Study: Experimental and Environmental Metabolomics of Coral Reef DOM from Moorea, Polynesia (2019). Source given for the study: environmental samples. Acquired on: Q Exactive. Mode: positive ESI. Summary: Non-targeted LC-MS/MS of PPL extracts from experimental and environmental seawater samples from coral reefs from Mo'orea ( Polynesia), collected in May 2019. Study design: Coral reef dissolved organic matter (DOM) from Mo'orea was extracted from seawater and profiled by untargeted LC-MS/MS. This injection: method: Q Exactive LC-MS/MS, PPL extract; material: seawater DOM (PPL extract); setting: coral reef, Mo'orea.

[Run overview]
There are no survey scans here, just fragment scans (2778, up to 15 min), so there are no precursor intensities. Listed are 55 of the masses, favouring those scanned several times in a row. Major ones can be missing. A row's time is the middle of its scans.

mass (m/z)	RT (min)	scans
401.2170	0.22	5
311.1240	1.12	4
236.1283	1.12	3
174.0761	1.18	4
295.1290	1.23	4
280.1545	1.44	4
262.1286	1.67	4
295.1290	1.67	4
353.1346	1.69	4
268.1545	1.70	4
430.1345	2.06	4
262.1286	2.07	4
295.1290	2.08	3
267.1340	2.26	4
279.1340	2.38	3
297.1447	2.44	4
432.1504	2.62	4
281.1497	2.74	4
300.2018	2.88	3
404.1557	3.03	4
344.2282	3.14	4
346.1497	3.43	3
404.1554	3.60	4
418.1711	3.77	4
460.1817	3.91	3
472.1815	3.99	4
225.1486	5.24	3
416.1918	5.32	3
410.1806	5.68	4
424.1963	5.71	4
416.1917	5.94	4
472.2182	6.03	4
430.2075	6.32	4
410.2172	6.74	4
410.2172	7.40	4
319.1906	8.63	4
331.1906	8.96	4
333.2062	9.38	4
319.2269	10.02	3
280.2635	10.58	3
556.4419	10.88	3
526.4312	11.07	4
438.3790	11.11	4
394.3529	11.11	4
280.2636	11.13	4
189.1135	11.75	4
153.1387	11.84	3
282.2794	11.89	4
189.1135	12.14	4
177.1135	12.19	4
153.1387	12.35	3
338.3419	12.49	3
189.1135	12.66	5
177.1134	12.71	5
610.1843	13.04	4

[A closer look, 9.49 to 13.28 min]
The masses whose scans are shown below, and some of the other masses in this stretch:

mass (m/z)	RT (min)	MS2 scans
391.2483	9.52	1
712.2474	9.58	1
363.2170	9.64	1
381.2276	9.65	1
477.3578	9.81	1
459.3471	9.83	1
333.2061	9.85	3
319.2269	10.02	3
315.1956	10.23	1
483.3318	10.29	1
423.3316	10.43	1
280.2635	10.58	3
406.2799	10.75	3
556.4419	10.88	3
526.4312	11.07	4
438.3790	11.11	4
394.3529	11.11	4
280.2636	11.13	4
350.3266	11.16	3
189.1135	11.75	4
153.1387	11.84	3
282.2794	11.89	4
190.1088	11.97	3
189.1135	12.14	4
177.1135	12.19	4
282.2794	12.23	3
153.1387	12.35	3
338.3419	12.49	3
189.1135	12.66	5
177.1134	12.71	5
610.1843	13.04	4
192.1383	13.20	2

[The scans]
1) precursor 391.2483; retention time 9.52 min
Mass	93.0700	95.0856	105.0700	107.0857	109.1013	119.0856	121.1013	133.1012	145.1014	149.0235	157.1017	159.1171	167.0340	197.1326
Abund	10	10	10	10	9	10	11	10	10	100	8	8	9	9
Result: C23H35O5+; most likely C23H34O5 as [M+H]+. No structure assigned.
Peaks:
- 93.0700: C7H9+
- 95.0856: C7H11+
- 105.0700: C8H9+
- 107.0857: C8H11+
- 109.1013: C8H13+
- 119.0856: C9H11+
- 121.1013: C9H13+
- 149.0235: C8H5O3+
- 157.1017: C12H13+
- 159.1171: C12H15+
- 167.0340: C8H7O4+
- 197.1326: C15H17+
Ranked candidates for C23H34O5 [M+H]+:
- ALFADOLONE (aDOLONE) ACETATE, BP STANDARD, CC(=O)OCC(=O)C1CCC2C3CCC4CC(O)CCC4(C)C3C(=O)CC12C: 29%
- other: 71%

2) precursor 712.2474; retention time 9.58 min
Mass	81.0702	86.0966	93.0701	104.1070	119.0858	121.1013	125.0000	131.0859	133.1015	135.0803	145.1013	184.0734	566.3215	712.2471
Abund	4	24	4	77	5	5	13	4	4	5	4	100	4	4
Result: Fragments with one fitting formula: 104.1070 C5H14NO+, 86.0966 C5H12N+. Often a marker: 104.1070 (choline); isomers are possible.

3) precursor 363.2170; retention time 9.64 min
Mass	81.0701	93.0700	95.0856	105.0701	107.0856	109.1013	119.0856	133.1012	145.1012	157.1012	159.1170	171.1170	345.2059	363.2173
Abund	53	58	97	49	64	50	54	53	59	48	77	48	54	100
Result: Level 3: related to the [M+H]+ ion of 7-hydroxy-1,4a-dimethyl-9-oxo-7-propan-2-yl-2,3,4,4b,5,6,10,10a-octahydrophenanthrene-1-carboxylic acid, CC(C)C1(O)C=C2C(=O)CC3C(C)(C(=O)O)CCCC3(C)C2CC1, with +CO (+27.9949 Da). So [M+H]+ of C21H30O5. The link is tentative.
Peaks:
- 81.0701: C6H9+
- 93.0700: C7H9+
- 95.0856: C7H11+
- 105.0701: C8H9+
- 107.0856: C8H11+
- 109.1013: C8H13+
- 119.0856: C9H11+
- 157.1012: C12H13+
- 159.1170: C12H15+
- 171.1170: C13H15+
- 363.2173: C21H31O5+ (precursor)

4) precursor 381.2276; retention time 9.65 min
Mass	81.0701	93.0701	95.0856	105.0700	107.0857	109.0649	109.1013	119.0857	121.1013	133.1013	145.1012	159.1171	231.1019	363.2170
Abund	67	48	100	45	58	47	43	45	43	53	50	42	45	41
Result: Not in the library, but it fragments like 5-[5-(acetyloxymethyl)-1,2,4a-trimethyl-7-oxo-3,4,8,8a-tetrahydro-2H-naphthalen-1-yl]-3-methylpentanoic acid (CC(=O)OCC1=CC(=O)CC2C1(C)CCC(C)C2(C)CCC(C)CC(=O)O) offset by +1.9793 = +O -CH2. Likely C21H32O6, observed as [M+H]+. The link is tentative.
Peaks:
- 81.0701: C6H9+
- 93.0701: C7H9+
- 95.0856: C7H11+
- 105.0700: C8H9+
- 107.0857: C8H11+
- 109.0649: C7H9O+
- 109.1013: C8H13+
- 119.0857: C9H11+
- 121.1013: C9H13+
- 159.1171: C12H15+

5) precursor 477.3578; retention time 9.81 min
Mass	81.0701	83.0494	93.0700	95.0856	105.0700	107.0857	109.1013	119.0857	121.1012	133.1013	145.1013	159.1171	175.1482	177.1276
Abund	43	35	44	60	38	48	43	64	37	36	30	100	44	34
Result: The ion is C29H49O5+.
Peaks:
- 81.0701: C6H9+
- 83.0494: C5H7O+
- 93.0700: C7H9+
- 95.0856: C7H11+
- 105.0700: C8H9+
- 107.0857: C8H11+
- 109.1013: C8H13+
- 119.0857: C9H11+
- 121.1012: C9H13+
- 159.1171: C12H15+
- 175.1482: C13H19+
- 177.1276: C12H17O+

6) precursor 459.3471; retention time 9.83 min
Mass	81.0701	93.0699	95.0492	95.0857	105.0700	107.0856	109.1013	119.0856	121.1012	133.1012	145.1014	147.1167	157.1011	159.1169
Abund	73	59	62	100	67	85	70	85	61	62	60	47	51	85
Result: The ion is C29H47O4+.
Peaks:
- 81.0701: C6H9+
- 93.0699: C7H9+
- 95.0492: C6H7O+
- 95.0857: C7H11+
- 105.0700: C8H9+
- 107.0856: C8H11+
- 109.1013: C8H13+
- 119.0856: C9H11+
- 121.1012: C9H13+
- 147.1167: C11H15+
- 157.1011: C12H13+
- 159.1169: C12H15+

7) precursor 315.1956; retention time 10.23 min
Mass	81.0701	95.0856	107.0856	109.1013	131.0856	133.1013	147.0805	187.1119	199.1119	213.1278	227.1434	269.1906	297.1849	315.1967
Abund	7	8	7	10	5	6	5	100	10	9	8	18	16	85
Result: C20H26O3, [M+H]+: 1,4a-dimethyl-9-oxo-7-propan-2-yl-3,4,10,10a-tetrahydro-2H-phenanthrene-1-carboxylic acid or an isomer (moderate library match). CC(C)c1ccc2c(c1)C(=O)CC1C(C)(C(=O)O)CCCC21C. Class: Prenol lipids.
Peaks:
- 81.0701: C6H9+
- 107.0856: C8H11+
- 109.1013: C8H13+
- 131.0856: C10H11+
- 147.0805: C10H11O+
- 187.1119: C13H15O+
- 199.1119: C14H15O+
- 213.1278: C15H17O+
- 227.1434: C16H19O+ (C4H8O2 lost)
- 269.1906: C19H25O+ (CH2O2 lost)
- 315.1967: C20H27O3+ (precursor)

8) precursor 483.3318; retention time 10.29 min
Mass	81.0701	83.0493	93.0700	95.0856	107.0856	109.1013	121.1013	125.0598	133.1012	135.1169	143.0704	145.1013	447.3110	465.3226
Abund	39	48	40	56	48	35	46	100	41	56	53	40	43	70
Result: The ion is C27H47O7+.
Peaks:
- 81.0701: C6H9+
- 83.0493: C5H7O+
- 93.0700: C7H9+
- 95.0856: C7H11+
- 107.0856: C8H11+
- 109.1013: C8H13+
- 121.1013: C9H13+
- 125.0598: C7H9O2+
- 135.1169: C10H15+
- 143.0704: C7H11O3+
- 447.3110: C27H43O5+ (2 H2O lost)
- 465.3226: C27H45O6+ (H2O lost)

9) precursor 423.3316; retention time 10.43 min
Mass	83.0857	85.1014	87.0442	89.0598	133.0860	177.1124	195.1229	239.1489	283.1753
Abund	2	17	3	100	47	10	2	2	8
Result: The ion is C22H47O7+. Likely class: Organooxygen compounds.
Peaks:
- 85.1014: C6H13+
- 89.0598: C4H9O2+
- 177.1124: C8H17O4+
- 283.1753: C12H27O7+

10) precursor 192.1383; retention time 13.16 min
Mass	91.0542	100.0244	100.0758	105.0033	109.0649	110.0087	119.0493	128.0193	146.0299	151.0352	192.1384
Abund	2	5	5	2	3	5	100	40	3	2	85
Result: The ion is C12H18NO+. Likely class: Benzene and substituted derivatives.
Peaks:
- 100.0758: C5H10NO+ (C7H8 lost)
- 119.0493: C8H7O+ (C4H11N lost)
- 192.1384: C12H18NO+ (precursor)

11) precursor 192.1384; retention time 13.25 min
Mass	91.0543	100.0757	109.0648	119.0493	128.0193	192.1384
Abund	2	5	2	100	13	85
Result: The ion is C12H18NO+. Likely class: Benzene and substituted derivatives.
Peaks:
- 100.0757: C5H10NO+ (C7H8 lost)
- 119.0493: C8H7O+ (C4H11N lost)
- 192.1384: C12H18NO+ (precursor)

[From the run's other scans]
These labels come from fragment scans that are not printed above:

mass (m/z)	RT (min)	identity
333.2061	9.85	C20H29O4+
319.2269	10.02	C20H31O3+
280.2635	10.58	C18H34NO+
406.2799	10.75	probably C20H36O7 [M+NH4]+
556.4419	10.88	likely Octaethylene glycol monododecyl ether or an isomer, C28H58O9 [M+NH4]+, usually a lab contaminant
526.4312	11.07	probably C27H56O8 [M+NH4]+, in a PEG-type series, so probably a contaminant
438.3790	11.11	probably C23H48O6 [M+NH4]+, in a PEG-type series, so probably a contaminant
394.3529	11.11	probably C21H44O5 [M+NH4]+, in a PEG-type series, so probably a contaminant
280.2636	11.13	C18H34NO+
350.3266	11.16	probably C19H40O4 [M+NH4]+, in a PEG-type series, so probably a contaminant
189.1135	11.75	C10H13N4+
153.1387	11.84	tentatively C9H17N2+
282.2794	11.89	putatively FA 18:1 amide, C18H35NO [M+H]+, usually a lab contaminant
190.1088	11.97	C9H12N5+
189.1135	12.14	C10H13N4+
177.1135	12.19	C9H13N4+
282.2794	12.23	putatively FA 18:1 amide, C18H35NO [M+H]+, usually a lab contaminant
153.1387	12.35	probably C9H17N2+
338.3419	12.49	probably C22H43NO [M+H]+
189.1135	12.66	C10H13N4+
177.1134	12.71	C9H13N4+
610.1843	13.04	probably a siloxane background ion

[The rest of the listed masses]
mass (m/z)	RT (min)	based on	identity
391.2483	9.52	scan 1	probably C23H34O5 [M+H]+
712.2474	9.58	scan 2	no label
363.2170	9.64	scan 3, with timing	probably [M+H-H2O]+ of the molecule that gives 381.2276 (C21H32O6)
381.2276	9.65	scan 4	probably C21H32O6 [M+H]+
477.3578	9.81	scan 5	C29H49O5+
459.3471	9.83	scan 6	C29H47O4+
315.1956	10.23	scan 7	tentatively 1,4a-dimethyl-9-oxo-7-propan-2-yl-3,4,10,10a-tetrahydro-2H-phenanthrene-1-carboxylic acid or an isomer, C20H26O3 [M+H]+
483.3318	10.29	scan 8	C27H47O7+
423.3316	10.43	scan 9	C22H47O7+
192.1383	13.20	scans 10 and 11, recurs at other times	C12H18NO+ (perhaps background, or a peak's tail)

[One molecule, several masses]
- At 9.65 min, 2 masses probably come from one molecule, C21H32O6: 381.2276 [M+H]+ and 363.2170 [M+H-H2O]+.